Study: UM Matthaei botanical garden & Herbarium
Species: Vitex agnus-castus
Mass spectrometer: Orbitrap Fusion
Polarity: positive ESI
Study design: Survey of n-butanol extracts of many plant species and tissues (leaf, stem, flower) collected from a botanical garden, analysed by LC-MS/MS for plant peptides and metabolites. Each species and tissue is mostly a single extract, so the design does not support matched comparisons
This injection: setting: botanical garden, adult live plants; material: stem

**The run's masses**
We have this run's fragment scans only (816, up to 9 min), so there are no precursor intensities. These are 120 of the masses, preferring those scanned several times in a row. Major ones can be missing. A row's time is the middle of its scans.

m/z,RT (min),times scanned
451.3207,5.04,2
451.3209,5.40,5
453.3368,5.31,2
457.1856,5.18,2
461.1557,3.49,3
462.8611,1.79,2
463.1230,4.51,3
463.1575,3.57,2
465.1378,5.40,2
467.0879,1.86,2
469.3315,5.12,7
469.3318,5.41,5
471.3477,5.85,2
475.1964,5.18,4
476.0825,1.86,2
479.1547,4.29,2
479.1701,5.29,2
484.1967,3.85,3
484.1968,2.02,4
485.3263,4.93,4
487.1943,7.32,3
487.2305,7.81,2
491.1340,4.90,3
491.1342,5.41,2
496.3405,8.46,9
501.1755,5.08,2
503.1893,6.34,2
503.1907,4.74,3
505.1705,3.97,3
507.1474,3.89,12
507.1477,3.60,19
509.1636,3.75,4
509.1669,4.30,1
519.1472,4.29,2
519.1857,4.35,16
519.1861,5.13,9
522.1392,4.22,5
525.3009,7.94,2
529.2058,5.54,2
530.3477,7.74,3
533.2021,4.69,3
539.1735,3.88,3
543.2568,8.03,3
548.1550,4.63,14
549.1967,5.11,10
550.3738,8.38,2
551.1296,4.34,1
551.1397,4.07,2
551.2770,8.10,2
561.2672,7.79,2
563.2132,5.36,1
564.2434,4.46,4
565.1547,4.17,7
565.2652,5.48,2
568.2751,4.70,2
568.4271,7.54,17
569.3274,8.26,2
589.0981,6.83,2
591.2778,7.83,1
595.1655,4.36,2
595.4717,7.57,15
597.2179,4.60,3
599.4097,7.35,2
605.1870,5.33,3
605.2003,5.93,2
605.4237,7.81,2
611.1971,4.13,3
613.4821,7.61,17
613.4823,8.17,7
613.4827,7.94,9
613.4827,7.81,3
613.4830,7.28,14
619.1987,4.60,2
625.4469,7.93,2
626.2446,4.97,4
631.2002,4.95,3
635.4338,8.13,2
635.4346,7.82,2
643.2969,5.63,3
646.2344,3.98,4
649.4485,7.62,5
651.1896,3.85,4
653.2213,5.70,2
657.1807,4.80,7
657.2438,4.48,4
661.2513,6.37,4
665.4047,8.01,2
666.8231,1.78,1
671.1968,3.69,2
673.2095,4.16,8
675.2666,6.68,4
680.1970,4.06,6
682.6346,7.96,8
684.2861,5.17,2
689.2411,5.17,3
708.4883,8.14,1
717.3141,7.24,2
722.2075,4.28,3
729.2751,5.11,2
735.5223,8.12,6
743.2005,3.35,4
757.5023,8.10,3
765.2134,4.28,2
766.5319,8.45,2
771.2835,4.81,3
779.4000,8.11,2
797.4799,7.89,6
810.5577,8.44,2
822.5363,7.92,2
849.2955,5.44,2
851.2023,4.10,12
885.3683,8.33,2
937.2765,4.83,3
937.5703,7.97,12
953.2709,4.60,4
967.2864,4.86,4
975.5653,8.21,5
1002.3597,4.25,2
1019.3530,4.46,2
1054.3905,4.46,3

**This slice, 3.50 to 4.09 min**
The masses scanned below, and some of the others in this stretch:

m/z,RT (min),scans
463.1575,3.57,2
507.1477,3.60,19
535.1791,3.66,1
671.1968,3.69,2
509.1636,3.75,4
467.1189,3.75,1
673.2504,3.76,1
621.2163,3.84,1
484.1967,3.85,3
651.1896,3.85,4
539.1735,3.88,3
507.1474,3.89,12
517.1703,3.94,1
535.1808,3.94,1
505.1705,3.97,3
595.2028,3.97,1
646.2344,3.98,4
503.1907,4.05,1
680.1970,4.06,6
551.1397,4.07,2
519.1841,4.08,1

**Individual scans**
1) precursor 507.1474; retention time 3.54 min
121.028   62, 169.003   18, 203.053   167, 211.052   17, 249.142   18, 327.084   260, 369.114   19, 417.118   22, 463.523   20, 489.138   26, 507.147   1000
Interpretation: C22H28NaO12+; most likely C22H28O12 as [M+Na]+. No structure assigned.
Peaks:
121.028 = C7H5O2+
203.053 = C6H12NaO6+
327.084 = C16H16NaO6+
369.114 = C15H22NaO9+
489.138 = C22H26NaO11+ loss of H2O
507.147 = C22H28NaO12+ precursor
Possible structures for C22H28O12 [M+Na]+ (probability):
O=C(OC1CC(O)(CO)C2C(OC3OC(CO)C(O)C(O)C3O)OC=CC12)c1ccc(O)cc1 (0.08)
3,4-Dihydrocatalposide, O=C(OC1C2CCOC(OC3OC(CO)C(O)C(O)C3O)C2C2(CO)OC12)c1ccc(O)cc1 (0.04)
not listed (0.88)

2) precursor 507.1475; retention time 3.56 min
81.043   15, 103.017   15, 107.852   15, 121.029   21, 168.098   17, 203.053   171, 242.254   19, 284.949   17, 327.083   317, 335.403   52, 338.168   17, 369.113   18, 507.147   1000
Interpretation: C22H28NaO12+; most likely C22H28O12 as [M+Na]+. No structure assigned.
Peaks:
121.029 = C7H5O2+
203.053 = C6H12NaO6+
327.083 = C16H16NaO6+
507.147 = C22H28NaO12+ precursor
Possible structures for C22H28O12 [M+Na]+ (probability):
O=C(OC1CC(O)(CO)C2C(OC3OC(CO)C(O)C(O)C3O)OC=CC12)c1ccc(O)cc1 (0.08)
3,4-Dihydrocatalposide, O=C(OC1C2CCOC(OC3OC(CO)C(O)C(O)C3O)C2C2(CO)OC12)c1ccc(O)cc1 (0.04)
not listed (0.88)

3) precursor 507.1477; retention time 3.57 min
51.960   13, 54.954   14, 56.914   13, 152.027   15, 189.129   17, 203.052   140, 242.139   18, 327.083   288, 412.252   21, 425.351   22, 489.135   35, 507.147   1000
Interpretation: C22H28NaO12+; most likely C22H28O12 as [M+Na]+. No structure assigned.
Peaks:
203.052 = C6H12NaO6+
327.083 = C16H16NaO6+
489.135 = C22H26NaO11+ loss of H2O
507.147 = C22H28NaO12+ precursor
Possible structures for C22H28O12 [M+Na]+ (probability):
O=C(OC1CC(O)(CO)C2C(OC3OC(CO)C(O)C(O)C3O)OC=CC12)c1ccc(O)cc1 (0.08)
3,4-Dihydrocatalposide, O=C(OC1C2CCOC(OC3OC(CO)C(O)C(O)C3O)C2C2(CO)OC12)c1ccc(O)cc1 (0.04)
not listed (0.88)

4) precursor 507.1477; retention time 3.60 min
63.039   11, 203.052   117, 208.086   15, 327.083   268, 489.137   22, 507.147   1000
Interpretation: C22H28NaO12+; most likely C22H28O12 as [M+Na]+. No structure assigned.
Peaks:
203.052 = C6H12NaO6+
327.083 = C16H16NaO6+
489.137 = C22H26NaO11+ loss of H2O
507.147 = C22H28NaO12+ precursor
Possible structures for C22H28O12 [M+Na]+ (probability):
O=C(OC1CC(O)(CO)C2C(OC3OC(CO)C(O)C(O)C3O)OC=CC12)c1ccc(O)cc1 (0.08)
3,4-Dihydrocatalposide, O=C(OC1C2CCOC(OC3OC(CO)C(O)C(O)C3O)C2C2(CO)OC12)c1ccc(O)cc1 (0.04)
not listed (0.88)

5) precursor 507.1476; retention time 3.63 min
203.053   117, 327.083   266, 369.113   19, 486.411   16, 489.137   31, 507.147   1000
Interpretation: C22H28NaO12+; most likely C22H28O12 as [M+Na]+. No structure assigned.
Peaks:
203.053 = C6H12NaO6+
327.083 = C16H16NaO6+
489.137 = C22H26NaO11+ loss of H2O
507.147 = C22H28NaO12+ precursor
Possible structures for C22H28O12 [M+Na]+ (probability):
O=C(OC1CC(O)(CO)C2C(OC3OC(CO)C(O)C(O)C3O)OC=CC12)c1ccc(O)cc1 (0.08)
3,4-Dihydrocatalposide, O=C(OC1C2CCOC(OC3OC(CO)C(O)C(O)C3O)C2C2(CO)OC12)c1ccc(O)cc1 (0.04)
not listed (0.88)

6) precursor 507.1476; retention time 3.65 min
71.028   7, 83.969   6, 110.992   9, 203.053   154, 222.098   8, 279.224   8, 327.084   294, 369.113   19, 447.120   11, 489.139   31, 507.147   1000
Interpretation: C22H28NaO12+; most likely C22H28O12 as [M+Na]+. No structure assigned.
Peaks:
203.053 = C6H12NaO6+
327.084 = C16H16NaO6+
489.139 = C22H26NaO11+ loss of H2O
507.147 = C22H28NaO12+ precursor
Possible structures for C22H28O12 [M+Na]+ (probability):
O=C(OC1CC(O)(CO)C2C(OC3OC(CO)C(O)C(O)C3O)OC=CC12)c1ccc(O)cc1 (0.08)
3,4-Dihydrocatalposide, O=C(OC1C2CCOC(OC3OC(CO)C(O)C(O)C3O)C2C2(CO)OC12)c1ccc(O)cc1 (0.04)
not listed (0.88)

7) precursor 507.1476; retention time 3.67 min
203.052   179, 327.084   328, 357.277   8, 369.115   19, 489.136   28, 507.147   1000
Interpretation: C22H28NaO12+; most likely C22H28O12 as [M+Na]+. No structure assigned.
Peaks:
203.052 = C6H12NaO6+
327.084 = C16H16NaO6+
369.115 = C15H22NaO9+
489.136 = C22H26NaO11+ loss of H2O
507.147 = C22H28NaO12+ precursor
Possible structures for C22H28O12 [M+Na]+ (probability):
O=C(OC1CC(O)(CO)C2C(OC3OC(CO)C(O)C(O)C3O)OC=CC12)c1ccc(O)cc1 (0.08)
3,4-Dihydrocatalposide, O=C(OC1C2CCOC(OC3OC(CO)C(O)C(O)C3O)C2C2(CO)OC12)c1ccc(O)cc1 (0.04)
not listed (0.88)

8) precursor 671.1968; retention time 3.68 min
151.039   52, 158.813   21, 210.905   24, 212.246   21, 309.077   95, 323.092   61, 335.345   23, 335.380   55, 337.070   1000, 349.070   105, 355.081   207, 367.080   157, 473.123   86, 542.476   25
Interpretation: Tentative composition C31H36NaO15+. This ion alone may not settle the call.
Peaks:
151.039 = C8H7O3+
309.077 = C18H13O5+
323.092 = C19H15O5+
473.123 = C25H22NaO8+

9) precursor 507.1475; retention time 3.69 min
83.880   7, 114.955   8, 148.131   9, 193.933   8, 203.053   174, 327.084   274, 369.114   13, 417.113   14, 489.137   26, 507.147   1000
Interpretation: C22H28NaO12+; most likely C22H28O12 as [M+Na]+. No structure assigned.
Peaks:
203.053 = C6H12NaO6+
327.084 = C16H16NaO6+
369.114 = C15H22NaO9+
489.137 = C22H26NaO11+ loss of H2O
507.147 = C22H28NaO12+ precursor
Possible structures for C22H28O12 [M+Na]+ (probability):
O=C(OC1CC(O)(CO)C2C(OC3OC(CO)C(O)C(O)C3O)OC=CC12)c1ccc(O)cc1 (0.08)
3,4-Dihydrocatalposide, O=C(OC1C2CCOC(OC3OC(CO)C(O)C(O)C3O)C2C2(CO)OC12)c1ccc(O)cc1 (0.04)
not listed (0.88)

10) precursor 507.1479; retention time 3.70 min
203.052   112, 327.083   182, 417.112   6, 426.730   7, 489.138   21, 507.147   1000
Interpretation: C22H28NaO12+; most likely C22H28O12 as [M+Na]+. No structure assigned.
Peaks:
203.052 = C6H12NaO6+
327.083 = C16H16NaO6+
489.138 = C22H26NaO11+ loss of H2O
507.147 = C22H28NaO12+ precursor
Possible structures for C22H28O12 [M+Na]+ (probability):
O=C(OC1CC(O)(CO)C2C(OC3OC(CO)C(O)C(O)C3O)OC=CC12)c1ccc(O)cc1 (0.08)
3,4-Dihydrocatalposide, O=C(OC1C2CCOC(OC3OC(CO)C(O)C(O)C3O)C2C2(CO)OC12)c1ccc(O)cc1 (0.04)
not listed (0.88)

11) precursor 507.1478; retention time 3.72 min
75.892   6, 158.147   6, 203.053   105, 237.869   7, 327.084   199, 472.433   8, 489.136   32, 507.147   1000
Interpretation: C22H28NaO12+; most likely C22H28O12 as [M+Na]+. No structure assigned.
Peaks:
203.053 = C6H12NaO6+
327.084 = C16H16NaO6+
489.136 = C22H26NaO11+ loss of H2O
507.147 = C22H28NaO12+ precursor
Possible structures for C22H28O12 [M+Na]+ (probability):
O=C(OC1CC(O)(CO)C2C(OC3OC(CO)C(O)C(O)C3O)OC=CC12)c1ccc(O)cc1 (0.08)
3,4-Dihydrocatalposide, O=C(OC1C2CCOC(OC3OC(CO)C(O)C(O)C3O)C2C2(CO)OC12)c1ccc(O)cc1 (0.04)
not listed (0.88)

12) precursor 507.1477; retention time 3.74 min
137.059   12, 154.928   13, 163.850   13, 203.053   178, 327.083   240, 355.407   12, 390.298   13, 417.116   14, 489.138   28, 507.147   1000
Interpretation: C22H28NaO12+; most likely C22H28O12 as [M+Na]+. No structure assigned.
Peaks:
203.053 = C6H12NaO6+
327.083 = C16H16NaO6+
489.138 = C22H26NaO11+ loss of H2O
507.147 = C22H28NaO12+ precursor
Possible structures for C22H28O12 [M+Na]+ (probability):
O=C(OC1CC(O)(CO)C2C(OC3OC(CO)C(O)C(O)C3O)OC=CC12)c1ccc(O)cc1 (0.08)
3,4-Dihydrocatalposide, O=C(OC1C2CCOC(OC3OC(CO)C(O)C(O)C3O)C2C2(CO)OC12)c1ccc(O)cc1 (0.04)
not listed (0.88)

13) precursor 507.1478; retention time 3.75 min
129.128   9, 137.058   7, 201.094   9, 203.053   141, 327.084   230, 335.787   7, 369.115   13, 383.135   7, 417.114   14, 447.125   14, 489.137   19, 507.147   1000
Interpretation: C22H28NaO12+; most likely C22H28O12 as [M+Na]+. No structure assigned.
Peaks:
203.053 = C6H12NaO6+
327.084 = C16H16NaO6+
369.115 = C15H22NaO9+
447.125 = C20H24NaO10+ loss of C2H4O2
489.137 = C22H26NaO11+ loss of H2O
507.147 = C22H28NaO12+ precursor
Possible structures for C22H28O12 [M+Na]+ (probability):
O=C(OC1CC(O)(CO)C2C(OC3OC(CO)C(O)C(O)C3O)OC=CC12)c1ccc(O)cc1 (0.08)
3,4-Dihydrocatalposide, O=C(OC1C2CCOC(OC3OC(CO)C(O)C(O)C3O)C2C2(CO)OC12)c1ccc(O)cc1 (0.04)
not listed (0.88)

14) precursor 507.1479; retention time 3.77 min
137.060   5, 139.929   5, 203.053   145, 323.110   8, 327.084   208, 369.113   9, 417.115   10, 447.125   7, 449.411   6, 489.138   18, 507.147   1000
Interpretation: C22H28NaO12+; most likely C22H28O12 as [M+Na]+. No structure assigned.
Peaks:
203.053 = C6H12NaO6+
327.084 = C16H16NaO6+
417.115 = C19H22NaO9+ loss of C3H6O3
489.138 = C22H26NaO11+ loss of H2O
507.147 = C22H28NaO12+ precursor
Possible structures for C22H28O12 [M+Na]+ (probability):
O=C(OC1CC(O)(CO)C2C(OC3OC(CO)C(O)C(O)C3O)OC=CC12)c1ccc(O)cc1 (0.08)
3,4-Dihydrocatalposide, O=C(OC1C2CCOC(OC3OC(CO)C(O)C(O)C3O)C2C2(CO)OC12)c1ccc(O)cc1 (0.04)
not listed (0.88)

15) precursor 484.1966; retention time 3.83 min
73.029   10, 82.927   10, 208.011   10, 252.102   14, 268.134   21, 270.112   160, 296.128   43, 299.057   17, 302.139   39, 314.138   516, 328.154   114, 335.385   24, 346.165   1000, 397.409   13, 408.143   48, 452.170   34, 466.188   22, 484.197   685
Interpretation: Tentative composition C26H30NO8+.
Peaks:
270.112 = C16H16NO3+
296.128 = C18H18NO3+
314.138 = C18H20NO4+
328.154 = C19H22NO4+
346.165 = C19H24NO5+
408.143 = C23H22NO6+ loss of C3H8O2
484.197 = C26H30NO8+ precursor

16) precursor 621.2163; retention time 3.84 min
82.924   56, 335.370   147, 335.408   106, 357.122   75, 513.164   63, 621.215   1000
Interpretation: Tentative composition C28H38NaO14+. This scan alone may not settle the call.

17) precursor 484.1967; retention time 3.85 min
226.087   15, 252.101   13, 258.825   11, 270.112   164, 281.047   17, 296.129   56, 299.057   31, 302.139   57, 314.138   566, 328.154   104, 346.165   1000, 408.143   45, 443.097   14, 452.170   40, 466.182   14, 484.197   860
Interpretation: Tentative composition C26H30NO8+.
Peaks:
270.112 = C16H16NO3+
296.129 = C18H18NO3+
302.139 = C17H20NO4+
314.138 = C18H20NO4+
328.154 = C19H22NO4+
346.165 = C19H24NO5+
408.143 = C23H22NO6+ loss of C3H8O2
452.170 = C25H26NO7+ loss of CH4O
484.197 = C26H30NO8+ precursor

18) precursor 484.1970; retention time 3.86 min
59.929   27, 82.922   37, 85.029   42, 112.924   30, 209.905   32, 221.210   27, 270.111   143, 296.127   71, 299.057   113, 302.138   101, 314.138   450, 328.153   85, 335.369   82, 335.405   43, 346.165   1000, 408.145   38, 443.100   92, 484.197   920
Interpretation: Tentative composition C26H30NO8+.
Peaks:
85.029 = C4H5O2+
270.111 = C13H18O6+•
302.138 = C17H20NO4+
314.138 = C18H20NO4+
346.165 = C19H24NO5+
484.197 = C26H30NO8+ precursor

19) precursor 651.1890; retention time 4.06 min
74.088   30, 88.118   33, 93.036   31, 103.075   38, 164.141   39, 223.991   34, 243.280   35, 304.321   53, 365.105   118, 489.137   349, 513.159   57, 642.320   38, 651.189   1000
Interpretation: The ion is C28H36NaO16+.
Peaks:
103.075 = C5H11O2+
365.105 = C12H22NaO11+
489.137 = C22H26NaO11+
651.189 = C28H36NaO16+ precursor

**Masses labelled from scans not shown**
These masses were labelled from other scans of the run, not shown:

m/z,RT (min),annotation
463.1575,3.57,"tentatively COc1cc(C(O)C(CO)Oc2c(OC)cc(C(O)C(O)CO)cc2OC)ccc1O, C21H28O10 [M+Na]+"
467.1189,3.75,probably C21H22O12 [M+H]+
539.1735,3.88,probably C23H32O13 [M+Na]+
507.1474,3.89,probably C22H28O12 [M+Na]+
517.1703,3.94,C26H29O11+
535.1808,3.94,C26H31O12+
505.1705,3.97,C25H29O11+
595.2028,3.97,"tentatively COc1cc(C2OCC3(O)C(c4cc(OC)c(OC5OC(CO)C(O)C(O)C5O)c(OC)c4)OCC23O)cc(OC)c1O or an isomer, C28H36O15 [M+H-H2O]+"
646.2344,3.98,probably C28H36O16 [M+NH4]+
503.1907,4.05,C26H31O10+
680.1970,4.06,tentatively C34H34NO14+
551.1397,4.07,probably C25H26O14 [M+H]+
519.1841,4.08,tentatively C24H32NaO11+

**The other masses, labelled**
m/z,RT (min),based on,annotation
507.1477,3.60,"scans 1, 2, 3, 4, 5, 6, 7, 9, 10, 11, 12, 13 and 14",probably C22H28O12 [M+Na]+
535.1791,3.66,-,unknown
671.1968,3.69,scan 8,tentatively C31H36NaO15+
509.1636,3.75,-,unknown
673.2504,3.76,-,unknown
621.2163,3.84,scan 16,tentatively C28H38NaO14+
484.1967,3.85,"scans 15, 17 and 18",tentatively C26H30NO8+
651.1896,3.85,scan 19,C28H36NaO16+